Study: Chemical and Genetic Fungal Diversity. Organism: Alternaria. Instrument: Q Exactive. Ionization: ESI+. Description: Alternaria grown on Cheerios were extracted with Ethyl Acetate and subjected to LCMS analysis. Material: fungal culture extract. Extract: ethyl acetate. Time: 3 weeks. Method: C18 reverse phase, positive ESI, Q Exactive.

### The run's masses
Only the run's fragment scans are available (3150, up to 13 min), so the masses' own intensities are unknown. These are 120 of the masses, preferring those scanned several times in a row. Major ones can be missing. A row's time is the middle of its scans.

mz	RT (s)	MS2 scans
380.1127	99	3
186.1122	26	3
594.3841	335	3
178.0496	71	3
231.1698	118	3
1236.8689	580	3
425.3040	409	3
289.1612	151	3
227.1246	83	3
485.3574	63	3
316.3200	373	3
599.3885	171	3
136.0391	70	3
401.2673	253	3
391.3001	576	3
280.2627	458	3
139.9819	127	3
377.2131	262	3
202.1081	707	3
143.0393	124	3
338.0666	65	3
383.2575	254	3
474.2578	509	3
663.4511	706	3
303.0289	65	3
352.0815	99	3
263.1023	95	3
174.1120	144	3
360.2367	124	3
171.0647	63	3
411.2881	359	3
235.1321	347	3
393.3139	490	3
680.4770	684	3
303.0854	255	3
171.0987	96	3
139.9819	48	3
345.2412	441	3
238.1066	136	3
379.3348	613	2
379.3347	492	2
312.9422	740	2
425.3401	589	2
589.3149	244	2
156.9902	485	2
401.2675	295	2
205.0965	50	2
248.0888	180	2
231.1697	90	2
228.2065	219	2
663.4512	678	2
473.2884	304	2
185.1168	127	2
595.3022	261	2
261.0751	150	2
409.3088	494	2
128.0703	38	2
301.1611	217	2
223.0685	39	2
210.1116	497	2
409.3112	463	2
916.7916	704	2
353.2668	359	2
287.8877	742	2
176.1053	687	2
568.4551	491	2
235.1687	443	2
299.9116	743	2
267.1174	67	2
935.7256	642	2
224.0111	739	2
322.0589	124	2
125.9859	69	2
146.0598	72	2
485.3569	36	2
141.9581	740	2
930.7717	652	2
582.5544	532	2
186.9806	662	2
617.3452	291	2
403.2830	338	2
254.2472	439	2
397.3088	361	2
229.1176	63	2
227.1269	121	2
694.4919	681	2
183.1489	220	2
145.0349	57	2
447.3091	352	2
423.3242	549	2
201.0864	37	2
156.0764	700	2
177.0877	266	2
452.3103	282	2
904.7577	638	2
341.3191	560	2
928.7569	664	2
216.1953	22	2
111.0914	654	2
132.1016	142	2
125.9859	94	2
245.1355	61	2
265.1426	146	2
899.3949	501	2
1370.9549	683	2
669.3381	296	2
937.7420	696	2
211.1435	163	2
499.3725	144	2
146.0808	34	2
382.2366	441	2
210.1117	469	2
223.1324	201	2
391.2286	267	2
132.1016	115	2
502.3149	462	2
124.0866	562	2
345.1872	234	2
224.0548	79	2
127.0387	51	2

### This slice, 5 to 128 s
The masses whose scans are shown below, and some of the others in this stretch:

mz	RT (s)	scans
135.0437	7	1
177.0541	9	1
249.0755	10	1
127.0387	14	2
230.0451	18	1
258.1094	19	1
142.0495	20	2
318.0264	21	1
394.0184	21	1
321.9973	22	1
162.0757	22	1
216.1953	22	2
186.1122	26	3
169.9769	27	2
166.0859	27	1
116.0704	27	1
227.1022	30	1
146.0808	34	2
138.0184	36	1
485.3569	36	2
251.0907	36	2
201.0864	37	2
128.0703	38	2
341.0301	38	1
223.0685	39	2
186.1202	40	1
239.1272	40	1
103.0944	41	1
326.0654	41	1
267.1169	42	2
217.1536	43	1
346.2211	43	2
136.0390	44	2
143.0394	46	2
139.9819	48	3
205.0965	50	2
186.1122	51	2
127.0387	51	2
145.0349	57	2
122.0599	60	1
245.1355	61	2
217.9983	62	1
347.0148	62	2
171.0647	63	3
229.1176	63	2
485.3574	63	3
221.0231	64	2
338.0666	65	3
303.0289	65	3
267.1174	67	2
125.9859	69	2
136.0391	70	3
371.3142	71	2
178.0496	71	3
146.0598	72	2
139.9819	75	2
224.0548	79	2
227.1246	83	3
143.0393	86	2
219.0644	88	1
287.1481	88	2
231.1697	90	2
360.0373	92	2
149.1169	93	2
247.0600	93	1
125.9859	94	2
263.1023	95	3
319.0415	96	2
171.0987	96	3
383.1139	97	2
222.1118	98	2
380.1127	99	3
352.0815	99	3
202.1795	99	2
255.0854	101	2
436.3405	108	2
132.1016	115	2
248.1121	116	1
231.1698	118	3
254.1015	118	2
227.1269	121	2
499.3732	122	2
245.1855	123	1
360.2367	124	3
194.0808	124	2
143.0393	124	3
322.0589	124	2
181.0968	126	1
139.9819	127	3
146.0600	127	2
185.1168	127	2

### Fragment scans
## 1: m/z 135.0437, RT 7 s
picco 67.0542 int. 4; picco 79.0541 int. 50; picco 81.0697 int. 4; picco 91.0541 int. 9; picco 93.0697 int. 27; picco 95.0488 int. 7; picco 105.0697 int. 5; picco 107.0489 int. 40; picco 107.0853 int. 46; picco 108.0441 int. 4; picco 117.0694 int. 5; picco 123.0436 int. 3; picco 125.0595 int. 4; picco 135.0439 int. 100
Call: The ion is C8H7O2+. Confidence 1.00.
Assigned peaks:
79.0541: C6H7+
91.0541: C7H7+
107.0489: C7H7O+
135.0439: C8H7O2+ precursor

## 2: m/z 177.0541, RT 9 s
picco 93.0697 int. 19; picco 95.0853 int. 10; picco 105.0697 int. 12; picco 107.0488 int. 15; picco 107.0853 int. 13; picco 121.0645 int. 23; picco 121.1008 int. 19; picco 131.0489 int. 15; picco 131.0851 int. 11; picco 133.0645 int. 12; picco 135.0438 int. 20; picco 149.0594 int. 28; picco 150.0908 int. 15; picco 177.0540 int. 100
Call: The ion is C10H9O3+. Confidence 1.00.
Assigned peaks:
93.0697: C7H9+
105.0697: C8H9+
107.0488: C7H7O+
121.0645: C8H9O+
131.0489: C9H7O+
133.0645: C9H9O+
135.0438: C8H7O2+
149.0594: C9H9O2+
177.0540: C10H9O3+ precursor

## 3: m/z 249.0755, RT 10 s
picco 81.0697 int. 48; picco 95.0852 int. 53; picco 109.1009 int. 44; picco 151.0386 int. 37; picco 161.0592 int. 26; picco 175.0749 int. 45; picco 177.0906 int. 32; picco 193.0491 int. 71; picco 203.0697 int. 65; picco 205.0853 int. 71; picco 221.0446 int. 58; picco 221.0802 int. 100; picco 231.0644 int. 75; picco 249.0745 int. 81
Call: The ion is C13H13O5+. Confidence 0.98.
Assigned peaks:
81.0697: C6H9+
151.0386: C8H7O3+
161.0592: C10H9O2+
175.0749: C11H11O2+
177.0906: C11H13O2+
193.0491: C10H9O4+
203.0697: C12H11O3+
205.0853: C12H13O3+
221.0446: C11H9O5+
221.0802: C12H13O4+
231.0644: C13H11O4+
249.0745: C13H13O5+ precursor

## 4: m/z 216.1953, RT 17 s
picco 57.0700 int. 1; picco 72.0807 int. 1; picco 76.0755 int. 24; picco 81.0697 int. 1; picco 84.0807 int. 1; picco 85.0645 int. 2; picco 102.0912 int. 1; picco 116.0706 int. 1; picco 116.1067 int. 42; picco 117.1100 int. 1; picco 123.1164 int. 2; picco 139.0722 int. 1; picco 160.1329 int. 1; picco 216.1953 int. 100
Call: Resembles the [M+H]+ spectrum of 4-Hydroxy-1-(2-hydroxyethyl)-2,2,6,6-tetramethylpiperidine (CC1(C)CC(O)CC(C)(C)N1CCO, m/z 202.1802); the precursor differs by +CH2. Formula C12H25NO2, [M+H]+. The link is tentative.
Assigned peaks:
57.0700: C4H9+
72.0807: C4H10N+
76.0755: C3H10NO+
81.0697: C6H9+
84.0807: C5H10N+
85.0645: C5H9O+
102.0912: C5H12NO+
116.1067: C6H14NO+
123.1164: C9H15+
216.1953: C12H26NO2+ precursor

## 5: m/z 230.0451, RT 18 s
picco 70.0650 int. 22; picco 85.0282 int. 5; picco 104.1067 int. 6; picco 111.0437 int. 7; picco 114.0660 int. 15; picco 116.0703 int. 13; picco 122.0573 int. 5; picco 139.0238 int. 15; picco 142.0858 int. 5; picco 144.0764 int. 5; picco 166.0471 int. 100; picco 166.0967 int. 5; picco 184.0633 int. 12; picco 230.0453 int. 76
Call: C7H13NNaO4S+; most likely C7H13NO4S as [M+Na]+. No structure assigned. Confidence 0.95. Class: Carboxylic acids and derivatives.
Assigned peaks:
70.0650: C4H8N+
85.0282: C4H5O2+
111.0437: C6H7O2+
116.0703: C5H10NO2+
122.0573: C5H9NNaO+
142.0858: C7H12NO2+
166.0471: C6H9NNaO3+
230.0453: C7H13NNaO4S+ precursor
Structure candidates for C7H13NO4S [M+Na]+, most likely first:
N-Acetylmethionine sulfoxide, CC(=O)NC(CCS(C)=O)C(=O)O: 29%
other: 71%

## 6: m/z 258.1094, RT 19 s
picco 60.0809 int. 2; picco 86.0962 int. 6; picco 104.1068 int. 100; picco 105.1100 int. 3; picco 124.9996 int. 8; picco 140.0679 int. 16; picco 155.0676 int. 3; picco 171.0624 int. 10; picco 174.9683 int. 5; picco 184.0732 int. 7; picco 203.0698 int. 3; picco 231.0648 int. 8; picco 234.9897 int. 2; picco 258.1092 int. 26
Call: The ion is C8H21NO6P+. Confidence 1.00.
Assigned peaks:
86.0962: C5H12N+
104.1068: C5H14NO+
124.9996: C2H6O4P+
184.0732: C5H15NO4P+
258.1092: C8H21NO6P+ precursor

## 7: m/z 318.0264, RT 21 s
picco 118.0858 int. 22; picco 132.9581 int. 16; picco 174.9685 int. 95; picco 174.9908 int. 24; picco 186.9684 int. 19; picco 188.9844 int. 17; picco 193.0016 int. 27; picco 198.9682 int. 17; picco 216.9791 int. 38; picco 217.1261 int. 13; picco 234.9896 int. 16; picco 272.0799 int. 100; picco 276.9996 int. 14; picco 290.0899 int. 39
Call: Mass differences fit C5H7NO3 to 188.9844.

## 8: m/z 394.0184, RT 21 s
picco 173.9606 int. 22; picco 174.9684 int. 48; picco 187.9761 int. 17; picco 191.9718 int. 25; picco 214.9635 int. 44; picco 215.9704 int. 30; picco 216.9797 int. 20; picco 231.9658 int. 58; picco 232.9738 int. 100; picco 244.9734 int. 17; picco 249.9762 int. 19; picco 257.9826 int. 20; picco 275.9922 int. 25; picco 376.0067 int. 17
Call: Likely inorganic or metal-containing ion. Confidence 0.80.

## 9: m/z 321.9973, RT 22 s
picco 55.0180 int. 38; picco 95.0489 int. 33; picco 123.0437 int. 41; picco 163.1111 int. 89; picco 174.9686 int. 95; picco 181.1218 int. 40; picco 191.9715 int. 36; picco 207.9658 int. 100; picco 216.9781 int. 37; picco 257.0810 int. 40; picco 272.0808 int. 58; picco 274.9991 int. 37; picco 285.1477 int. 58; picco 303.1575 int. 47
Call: Low-mass fragments fit 95.0489 C6H7O+, 55.0180 C3H3O+.

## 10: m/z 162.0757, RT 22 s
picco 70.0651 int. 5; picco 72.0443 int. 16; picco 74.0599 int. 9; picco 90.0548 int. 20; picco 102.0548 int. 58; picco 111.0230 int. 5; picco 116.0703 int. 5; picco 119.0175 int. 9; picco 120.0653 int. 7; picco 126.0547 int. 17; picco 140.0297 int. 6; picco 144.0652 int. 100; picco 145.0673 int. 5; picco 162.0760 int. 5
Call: C6H12NO4+; most likely C6H11NO4 as [M+H]+. No structure assigned. Confidence 0.91.
Assigned peaks:
70.0651: C4H8N+
72.0443: C3H6NO+
74.0599: C3H8NO+
90.0548: C3H8NO2+
102.0548: C4H8NO2+
116.0703: C5H10NO2+
120.0653: C4H10NO3+
126.0547: C6H8NO2+
144.0652: C6H10NO3+
162.0760: C6H12NO4+ precursor

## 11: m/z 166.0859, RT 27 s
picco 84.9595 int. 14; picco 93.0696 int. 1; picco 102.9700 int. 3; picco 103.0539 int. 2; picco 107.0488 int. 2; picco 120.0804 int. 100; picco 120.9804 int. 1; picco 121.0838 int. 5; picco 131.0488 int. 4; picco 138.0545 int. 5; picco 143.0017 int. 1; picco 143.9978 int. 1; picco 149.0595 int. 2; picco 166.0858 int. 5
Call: The ion is C9H12NO2+. Confidence 1.00.
Assigned peaks:
120.0804: C8H10N+
138.0545: C7H8NO2+
166.0858: C9H12NO2+ precursor

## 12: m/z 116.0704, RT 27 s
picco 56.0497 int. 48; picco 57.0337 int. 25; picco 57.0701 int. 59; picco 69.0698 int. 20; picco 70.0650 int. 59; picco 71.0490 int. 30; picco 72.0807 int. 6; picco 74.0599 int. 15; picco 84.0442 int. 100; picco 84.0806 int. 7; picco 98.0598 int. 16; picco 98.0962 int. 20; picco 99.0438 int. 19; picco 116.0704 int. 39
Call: The ion is C5H10NO2+. Confidence 1.00.
Assigned peaks:
56.0497: C3H6N+
57.0337: C3H5O+
57.0701: C4H9+
70.0650: C4H8N+
71.0490: C4H7O+
72.0807: C4H10N+
74.0599: C3H8NO+
84.0442: C4H6NO+
98.0598: C5H8NO+
99.0438: C5H7O2+
116.0704: C5H10NO2+ precursor

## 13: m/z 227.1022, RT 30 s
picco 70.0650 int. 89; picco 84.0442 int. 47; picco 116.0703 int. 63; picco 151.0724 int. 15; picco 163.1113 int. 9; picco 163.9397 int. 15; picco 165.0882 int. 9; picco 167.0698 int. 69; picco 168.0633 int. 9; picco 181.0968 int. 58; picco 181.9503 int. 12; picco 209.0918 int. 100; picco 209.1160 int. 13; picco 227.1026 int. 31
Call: C10H15N2O4+; most likely C10H14N2O4 as [M+H]+. No structure assigned. Confidence 0.90.
Assigned peaks:
70.0650: C4H8N+
84.0442: C4H6NO+
116.0703: C5H10NO2+
167.0698: C9H11O3+
181.0968: C9H13N2O2+
209.0918: C10H13N2O3+
227.1026: C10H15N2O4+ precursor
Structure candidates for C10H14N2O4 [M+H]+, most likely first:
PyroGlu-Pro, O=C1CCC(C(=O)N2CCCC2C(=O)O)N1: 10%
Cyclo(Pro-Glu), O=C(O)CCC1NC(=O)C2CCCN2C1=O: 4%
other: 86%

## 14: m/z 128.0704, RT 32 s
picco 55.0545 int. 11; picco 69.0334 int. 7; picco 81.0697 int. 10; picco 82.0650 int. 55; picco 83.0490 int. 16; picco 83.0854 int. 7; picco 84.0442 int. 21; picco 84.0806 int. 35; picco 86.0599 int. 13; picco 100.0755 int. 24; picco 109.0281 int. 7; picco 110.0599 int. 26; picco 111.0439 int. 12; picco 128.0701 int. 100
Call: The ion is C6H10NO2+. Confidence 1.00.
Assigned peaks:
55.0545: C4H7+
69.0334: C4H5O+
82.0650: C5H8N+
83.0490: C5H7O+
84.0442: C4H6NO+
84.0806: C5H10N+
86.0599: C4H8NO+
100.0755: C5H10NO+
110.0599: C6H8NO+
111.0439: C6H7O2+
128.0701: C6H10NO2+ precursor

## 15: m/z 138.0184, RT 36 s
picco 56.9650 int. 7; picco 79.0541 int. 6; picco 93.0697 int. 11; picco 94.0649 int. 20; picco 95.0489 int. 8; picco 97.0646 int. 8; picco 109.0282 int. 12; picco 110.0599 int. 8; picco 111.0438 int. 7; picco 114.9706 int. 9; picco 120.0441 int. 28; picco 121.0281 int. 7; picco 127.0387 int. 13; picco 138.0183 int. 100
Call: Ion formula probably C6H4NO3+. Possibly formed in the source.

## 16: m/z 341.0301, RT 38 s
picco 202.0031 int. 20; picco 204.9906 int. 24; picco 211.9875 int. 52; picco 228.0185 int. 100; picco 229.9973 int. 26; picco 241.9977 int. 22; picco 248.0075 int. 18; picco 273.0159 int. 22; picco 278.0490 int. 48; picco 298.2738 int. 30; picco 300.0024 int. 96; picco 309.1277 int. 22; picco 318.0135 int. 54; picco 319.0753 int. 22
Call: Mass differences fit C5H7NO3 to 211.9875.

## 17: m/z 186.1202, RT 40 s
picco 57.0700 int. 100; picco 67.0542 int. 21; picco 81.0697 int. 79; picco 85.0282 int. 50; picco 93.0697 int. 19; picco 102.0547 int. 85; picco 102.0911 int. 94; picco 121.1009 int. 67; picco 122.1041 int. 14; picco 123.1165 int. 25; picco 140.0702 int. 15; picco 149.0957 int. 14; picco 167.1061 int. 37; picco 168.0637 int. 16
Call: Low-mass fragments fit 102.0911 C5H12NO+, 57.0700 C4H9+.

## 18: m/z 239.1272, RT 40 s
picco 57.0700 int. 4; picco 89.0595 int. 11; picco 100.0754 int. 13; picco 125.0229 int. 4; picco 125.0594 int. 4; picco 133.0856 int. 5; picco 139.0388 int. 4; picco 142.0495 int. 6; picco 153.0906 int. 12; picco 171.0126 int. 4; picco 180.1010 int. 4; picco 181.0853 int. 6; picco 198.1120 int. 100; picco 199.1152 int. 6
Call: C13H19O4+; most likely C13H18O4 as [M+H]+. No structure assigned. Some main peaks are unassigned, so the spectrum may be mixed.

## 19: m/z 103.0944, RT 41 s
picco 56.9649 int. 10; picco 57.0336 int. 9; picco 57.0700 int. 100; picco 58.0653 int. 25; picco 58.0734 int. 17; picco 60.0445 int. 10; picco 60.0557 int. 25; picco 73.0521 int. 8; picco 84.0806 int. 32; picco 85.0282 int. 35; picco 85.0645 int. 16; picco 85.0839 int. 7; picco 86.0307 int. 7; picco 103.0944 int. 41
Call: The ion is C5H12NO+. The selected precursor is its M+1 isotope peak. Confidence 0.98.

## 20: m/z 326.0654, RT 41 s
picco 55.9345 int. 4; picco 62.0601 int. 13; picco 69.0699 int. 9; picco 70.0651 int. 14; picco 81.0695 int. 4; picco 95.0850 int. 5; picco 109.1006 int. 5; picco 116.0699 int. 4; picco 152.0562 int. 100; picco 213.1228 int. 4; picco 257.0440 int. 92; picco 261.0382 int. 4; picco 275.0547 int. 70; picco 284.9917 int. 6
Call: Low-mass fragments fit 70.0651 C4H8N+, 69.0699 C5H9+, 62.0601 C2H8NO+.

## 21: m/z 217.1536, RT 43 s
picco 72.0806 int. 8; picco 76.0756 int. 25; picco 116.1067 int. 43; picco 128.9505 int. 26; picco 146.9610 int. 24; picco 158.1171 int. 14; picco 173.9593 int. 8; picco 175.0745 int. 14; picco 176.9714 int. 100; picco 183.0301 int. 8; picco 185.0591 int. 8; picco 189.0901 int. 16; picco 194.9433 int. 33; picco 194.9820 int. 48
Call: Ion formula probably C10H21N2O3+. This spectrum alone may not be enough to confirm it.

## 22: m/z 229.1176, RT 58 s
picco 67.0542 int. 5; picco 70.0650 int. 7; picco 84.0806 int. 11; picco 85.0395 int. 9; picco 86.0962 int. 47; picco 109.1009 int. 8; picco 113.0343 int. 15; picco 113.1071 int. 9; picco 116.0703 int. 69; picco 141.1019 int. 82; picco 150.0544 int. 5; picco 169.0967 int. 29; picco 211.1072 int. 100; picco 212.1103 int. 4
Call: C10H17N2O4+; most likely C10H16N2O4 as [M+H]+. No structure assigned. Confidence 1.00. Class: Carboxylic acids and derivatives.
Assigned peaks:
67.0542: C5H7+
70.0650: C4H8N+
84.0806: C5H10N+
85.0395: C3H5N2O+
86.0962: C5H12N+
109.1009: C8H13+
113.0343: C4H5N2O2+
113.1071: C6H13N2+
116.0703: C5H10NO2+
141.1019: C7H13N2O+
150.0544: C8H8NO2+
169.0967: C8H13N2O2+
211.1072: C10H15N2O3+
Structure candidates for C10H16N2O4 [M+H]+, most likely first:
CC(C)CC1NC(=O)C(CC(=O)O)NC1=O: 23%
other: 77%

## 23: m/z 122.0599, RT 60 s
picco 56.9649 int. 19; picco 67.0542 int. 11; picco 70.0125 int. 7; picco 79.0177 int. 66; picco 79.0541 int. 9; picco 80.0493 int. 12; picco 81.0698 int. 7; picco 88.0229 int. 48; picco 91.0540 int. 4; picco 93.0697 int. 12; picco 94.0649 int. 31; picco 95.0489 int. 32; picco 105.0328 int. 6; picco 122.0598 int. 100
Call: [M+H]+ of C7H7NO, probably Benzamide, NC(=O)c1ccccc1. Confidence 0.88. Class: Benzene and substituted derivatives.
Assigned peaks:
67.0542: C5H7+
79.0177: C5H3O+
79.0541: C6H7+
80.0493: C5H6N+
94.0649: C6H8N+
95.0489: C6H7O+
105.0328: C7H5O+ benzoyl
122.0598: C7H8NO+ precursor
Structure candidates for C7H7NO [M+H]+, most likely first:
Benzamide, NC(=O)c1ccccc1: 88%
other: 12%

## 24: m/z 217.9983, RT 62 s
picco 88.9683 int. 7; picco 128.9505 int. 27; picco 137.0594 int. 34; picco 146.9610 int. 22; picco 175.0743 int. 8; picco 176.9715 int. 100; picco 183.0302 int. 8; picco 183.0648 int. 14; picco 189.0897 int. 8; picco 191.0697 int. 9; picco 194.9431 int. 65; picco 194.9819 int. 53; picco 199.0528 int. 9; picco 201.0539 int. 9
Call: Likely iron adduct ion: FeC5H10N2O4+. Confidence 0.85.

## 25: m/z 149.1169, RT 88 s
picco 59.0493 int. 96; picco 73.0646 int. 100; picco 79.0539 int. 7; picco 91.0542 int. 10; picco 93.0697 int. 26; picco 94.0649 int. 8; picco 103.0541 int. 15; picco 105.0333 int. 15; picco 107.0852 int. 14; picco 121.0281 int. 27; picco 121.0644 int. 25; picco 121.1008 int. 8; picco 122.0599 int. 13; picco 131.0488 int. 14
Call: C7H17O3+; most likely C7H16O3 as [M+H]+. No structure assigned. Confidence 0.93. Class: Organooxygen compounds.
Assigned peaks:
59.0493: C3H7O+
73.0646: C4H9O+
79.0539: C6H7+

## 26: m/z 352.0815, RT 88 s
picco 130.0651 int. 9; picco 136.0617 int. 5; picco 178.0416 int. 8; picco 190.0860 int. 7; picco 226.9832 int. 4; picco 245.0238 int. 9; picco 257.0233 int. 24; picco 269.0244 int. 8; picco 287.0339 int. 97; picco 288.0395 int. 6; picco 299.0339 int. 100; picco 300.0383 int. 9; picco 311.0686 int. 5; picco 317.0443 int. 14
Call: [M+NH4]+ of C13H16Cl2N2O4; best candidate, uncertain: CC(=O)Nc1ccc(C(O)C(CO)NC(=O)C(Cl)Cl)cc1. Confidence 0.67. Class: Benzene and substituted derivatives.
Assigned peaks:
130.0651: C9H8N+
178.0416: C10H9ClN+
190.0860: C11H12NO2+
245.0238: C10H11Cl2N2O+
257.0233: C11H11Cl2N2O+
269.0244: C12H11Cl2N2O+
287.0339: C12H13Cl2N2O2+
299.0339: C13H13Cl2N2O2+
317.0443: C13H15Cl2N2O3+
Structure candidates for C13H16Cl2N2O4 [M+NH4]+, most likely first:
CC(=O)Nc1ccc(C(O)C(CO)NC(=O)C(Cl)Cl)cc1: 67%
CC(=O)Nc1cccc(C(O)C(CO)NC(=O)C(Cl)Cl)c1 (in silico): 3%
other: 30%

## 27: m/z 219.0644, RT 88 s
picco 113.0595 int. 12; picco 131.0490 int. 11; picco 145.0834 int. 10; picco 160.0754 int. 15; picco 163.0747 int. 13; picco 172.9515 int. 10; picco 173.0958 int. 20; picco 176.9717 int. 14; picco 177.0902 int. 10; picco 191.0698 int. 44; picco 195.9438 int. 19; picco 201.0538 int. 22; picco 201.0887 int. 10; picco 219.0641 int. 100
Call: Ion formula probably C12H11O4+. A better scan would help confirm this.

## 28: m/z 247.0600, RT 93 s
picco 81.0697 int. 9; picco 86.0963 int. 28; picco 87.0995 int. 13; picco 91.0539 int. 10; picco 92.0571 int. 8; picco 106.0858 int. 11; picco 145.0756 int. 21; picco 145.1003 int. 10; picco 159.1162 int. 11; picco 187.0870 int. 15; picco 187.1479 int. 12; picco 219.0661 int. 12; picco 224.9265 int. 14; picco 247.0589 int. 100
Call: Mass differences fit CO to 219.0661. Low-mass fragments fit 106.0858 C4H12NO2+, 91.0539 C7H7+, 86.0963 C5H12N+.

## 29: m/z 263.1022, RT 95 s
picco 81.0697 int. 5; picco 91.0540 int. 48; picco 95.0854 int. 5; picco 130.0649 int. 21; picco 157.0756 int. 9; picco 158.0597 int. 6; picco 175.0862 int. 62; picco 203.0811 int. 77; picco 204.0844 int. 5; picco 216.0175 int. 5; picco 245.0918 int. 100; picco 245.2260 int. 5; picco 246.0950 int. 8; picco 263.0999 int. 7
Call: C13H15N2O4+; most likely C13H14N2O4 as [M+H]+. No structure assigned. Confidence 0.98. Class: Carboxylic acids and derivatives.
Assigned peaks:
81.0697: C6H9+
91.0540: C7H7+
95.0854: C7H11+
130.0649: C9H8N+
157.0756: C10H9N2+
158.0597: C10H8NO+
175.0862: C10H11N2O+
203.0811: C11H11N2O2+
245.0918: C13H13N2O3+
263.0999: C13H15N2O4+ precursor
Structure candidates for C13H14N2O4 [M+H]+, most likely first:
O=C(O)CC1NC(=O)C(Cc2ccccc2)NC1=O: 46%
other: 54%

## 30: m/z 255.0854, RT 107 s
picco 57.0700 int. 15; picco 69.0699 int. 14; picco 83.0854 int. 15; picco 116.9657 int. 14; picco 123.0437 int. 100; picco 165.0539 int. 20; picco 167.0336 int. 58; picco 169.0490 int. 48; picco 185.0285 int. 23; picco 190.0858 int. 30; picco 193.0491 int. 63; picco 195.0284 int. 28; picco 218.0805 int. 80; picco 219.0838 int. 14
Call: C12H15O6+; most likely C12H14O6 as [M+H]+. No structure assigned. Confidence 0.95.
Assigned peaks:
57.0700: C4H9+
69.0699: C5H9+
83.0854: C6H11+
123.0437: C7H7O2+
165.0539: C9H9O3+
167.0336: C8H7O4+
169.0490: C8H9O4+
193.0491: C10H9O4+
195.0284: C9H7O5+
Structure candidates for C12H14O6 [M+H]+, most likely first:
CC(O)CC(=O)c1c(O)cc(O)cc1CC(=O)O (in silico): 11%
other: 89%

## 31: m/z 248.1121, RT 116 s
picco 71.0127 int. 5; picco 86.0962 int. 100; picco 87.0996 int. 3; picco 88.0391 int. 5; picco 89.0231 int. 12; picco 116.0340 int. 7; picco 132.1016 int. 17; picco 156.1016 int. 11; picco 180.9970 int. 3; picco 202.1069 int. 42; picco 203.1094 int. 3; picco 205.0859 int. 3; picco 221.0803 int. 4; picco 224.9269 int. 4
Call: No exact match. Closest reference: 2-(3-carboxypropanoylamino)-3-methylpentanoic acid, CCC(C)C(NC(=O)CCC(=O)O)C(=O)O ([M+H]+ 232.1179), shifted by +15.9949 (+O). Ion C10H18NO6+, neutral C10H17NO6. Treat the relationship as a lead only.
Assigned peaks:
71.0127: C3H3O2+
86.0962: C5H12N+
88.0391: C3H6NO2+
89.0231: C3H5O3+
116.0340: C4H6NO3+
132.1016: C6H14NO2+
202.1069: C9H16NO4+

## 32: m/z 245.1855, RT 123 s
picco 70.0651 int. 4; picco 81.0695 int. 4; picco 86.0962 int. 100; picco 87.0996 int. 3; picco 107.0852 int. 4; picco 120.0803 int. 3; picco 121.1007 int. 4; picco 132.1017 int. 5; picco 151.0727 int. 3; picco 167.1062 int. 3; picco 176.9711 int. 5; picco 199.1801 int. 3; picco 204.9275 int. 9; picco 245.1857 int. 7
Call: C12H25N2O3+; most likely C12H24N2O3 as [M+H]+. No structure assigned. Confidence 0.93. Class: Carboxylic acids and derivatives.
Assigned peaks:
86.0962: C5H12N+
132.1017: C6H14NO2+
245.1857: C12H25N2O3+ precursor
Structure candidates for C12H24N2O3 [M+H]+, most likely first:
Isoleucylisoleucine, CCC(C)C(N)C(=O)NC(C(=O)O)C(C)CC: 6%
Leucylleucine, CC(C)CC(N)C(=O)NC(CC(C)C)C(=O)O: 5%
H-Leu-Ile-OH, CCC(C)C(NC(=O)C(N)CC(C)C)C(=O)O: 5%
H-Ile-Leu-OH, CCC(C)C(N)C(=O)NC(CC(C)C)C(=O)O: 4%
other: 80%

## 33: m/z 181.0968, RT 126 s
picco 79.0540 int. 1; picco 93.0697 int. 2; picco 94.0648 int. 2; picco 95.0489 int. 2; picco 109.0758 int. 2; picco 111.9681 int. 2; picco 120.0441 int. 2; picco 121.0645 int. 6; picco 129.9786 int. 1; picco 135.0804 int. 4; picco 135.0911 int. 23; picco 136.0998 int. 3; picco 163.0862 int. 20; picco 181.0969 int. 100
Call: The ion is C9H13N2O2+. Confidence 0.99.
Assigned peaks:
79.0540: C6H7+
93.0697: C7H9+
94.0648: C6H8N+
95.0489: C6H7O+
109.0758: C6H9N2+
120.0441: C7H6NO+
121.0645: C8H9O+
135.0911: C8H11N2+
136.0998: C8H12N2+•
163.0862: C9H11N2O+
181.0969: C9H13N2O2+ precursor

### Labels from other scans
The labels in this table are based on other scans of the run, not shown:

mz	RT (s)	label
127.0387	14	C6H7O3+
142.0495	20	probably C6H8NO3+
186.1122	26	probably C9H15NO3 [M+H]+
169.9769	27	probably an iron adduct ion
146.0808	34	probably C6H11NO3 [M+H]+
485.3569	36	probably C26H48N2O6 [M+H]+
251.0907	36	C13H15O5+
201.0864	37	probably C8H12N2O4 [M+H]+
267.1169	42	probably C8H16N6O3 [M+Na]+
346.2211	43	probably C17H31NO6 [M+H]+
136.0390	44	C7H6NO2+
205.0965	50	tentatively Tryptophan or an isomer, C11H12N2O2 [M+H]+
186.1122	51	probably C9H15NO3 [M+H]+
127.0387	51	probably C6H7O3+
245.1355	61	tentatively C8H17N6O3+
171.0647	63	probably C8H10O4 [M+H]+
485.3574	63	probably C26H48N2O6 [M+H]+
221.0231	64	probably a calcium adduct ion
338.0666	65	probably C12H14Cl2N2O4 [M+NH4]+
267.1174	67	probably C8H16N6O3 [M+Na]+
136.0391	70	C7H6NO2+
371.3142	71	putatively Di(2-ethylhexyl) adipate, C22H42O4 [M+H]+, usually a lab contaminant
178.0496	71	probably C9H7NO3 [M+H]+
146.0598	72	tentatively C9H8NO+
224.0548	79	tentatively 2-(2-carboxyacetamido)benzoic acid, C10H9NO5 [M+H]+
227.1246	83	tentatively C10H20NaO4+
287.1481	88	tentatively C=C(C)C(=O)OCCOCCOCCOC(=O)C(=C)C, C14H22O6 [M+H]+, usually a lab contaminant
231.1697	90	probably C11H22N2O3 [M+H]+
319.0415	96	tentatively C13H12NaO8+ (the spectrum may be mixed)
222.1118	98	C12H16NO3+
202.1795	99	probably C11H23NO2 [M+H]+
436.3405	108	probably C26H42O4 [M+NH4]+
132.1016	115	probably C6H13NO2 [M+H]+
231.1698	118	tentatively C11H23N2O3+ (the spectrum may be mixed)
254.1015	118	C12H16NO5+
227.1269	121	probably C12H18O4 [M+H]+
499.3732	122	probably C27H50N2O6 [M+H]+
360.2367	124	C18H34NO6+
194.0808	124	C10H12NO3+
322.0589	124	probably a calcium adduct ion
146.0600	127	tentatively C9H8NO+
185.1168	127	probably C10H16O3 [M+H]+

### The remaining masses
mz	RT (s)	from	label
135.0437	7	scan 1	C8H7O2+
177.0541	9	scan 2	C10H9O3+
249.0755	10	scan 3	C13H13O5+
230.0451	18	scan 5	probably C7H13NO4S [M+Na]+
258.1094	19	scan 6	C8H21NO6P+
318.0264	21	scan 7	no label
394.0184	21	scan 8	probably an inorganic or metal-containing ion
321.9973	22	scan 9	no label
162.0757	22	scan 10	probably C6H11NO4 [M+H]+
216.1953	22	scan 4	probably C12H25NO2 [M+H]+
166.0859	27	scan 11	C9H12NO2+
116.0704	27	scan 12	C5H10NO2+
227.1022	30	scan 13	probably C10H14N2O4 [M+H]+
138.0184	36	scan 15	tentatively C6H4NO3+
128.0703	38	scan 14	C6H10NO2+
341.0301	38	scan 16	no label
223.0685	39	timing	probably [M+Na]+ of the molecule that gives 201.0864 (C8H12N2O4)
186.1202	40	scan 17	no label
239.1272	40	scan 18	probably C13H18O4 [M+H]+ (the spectrum may be mixed)
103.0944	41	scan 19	perhaps an isotope peak of C5H12NO+
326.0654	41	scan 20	no label
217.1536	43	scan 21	tentatively C10H21N2O3+
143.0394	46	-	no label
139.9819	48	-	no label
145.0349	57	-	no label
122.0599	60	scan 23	likely Benzamide, C7H7NO [M+H]+
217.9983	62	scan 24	probably an iron adduct ion
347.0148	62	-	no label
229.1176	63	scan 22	probably C10H16N2O4 [M+H]+
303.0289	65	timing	probably [M+H-H2O]+ of the molecule that gives 338.0666 (C12H14Cl2N2O4)
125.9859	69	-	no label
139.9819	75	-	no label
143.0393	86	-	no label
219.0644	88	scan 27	tentatively C12H11O4+
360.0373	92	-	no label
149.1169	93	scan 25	probably C7H16O3 [M+H]+
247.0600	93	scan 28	no label
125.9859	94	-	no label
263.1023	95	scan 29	probably C13H14N2O4 [M+H]+
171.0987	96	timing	probably [M+Na]+ of the molecule that gives 149.1169 (C7H16O3)
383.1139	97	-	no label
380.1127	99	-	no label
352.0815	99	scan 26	tentatively CC(=O)Nc1ccc(C(O)C(CO)NC(=O)C(Cl)Cl)cc1, C13H16Cl2N2O4 [M+NH4]+
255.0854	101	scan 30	probably C12H14O6 [M+H]+
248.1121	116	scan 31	probably C10H17NO6 [M+H]+
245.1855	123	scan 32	probably C12H24N2O3 [M+H]+
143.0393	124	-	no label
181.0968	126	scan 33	C9H13N2O2+
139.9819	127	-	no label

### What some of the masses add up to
- At 37 s, 2 masses probably come from one molecule, C8H12N2O4: 201.0864 [M+H]+ and 223.0685 [M+Na]+.
- At 65 s, 2 masses probably come from one molecule, C12H14Cl2N2O4: 338.0666 [M+NH4]+ and 303.0289 [M+H-H2O]+.
- At 93 s, 2 masses probably come from one molecule, C7H16O3: 149.1169 [M+H]+ and 171.0987 [M+Na]+.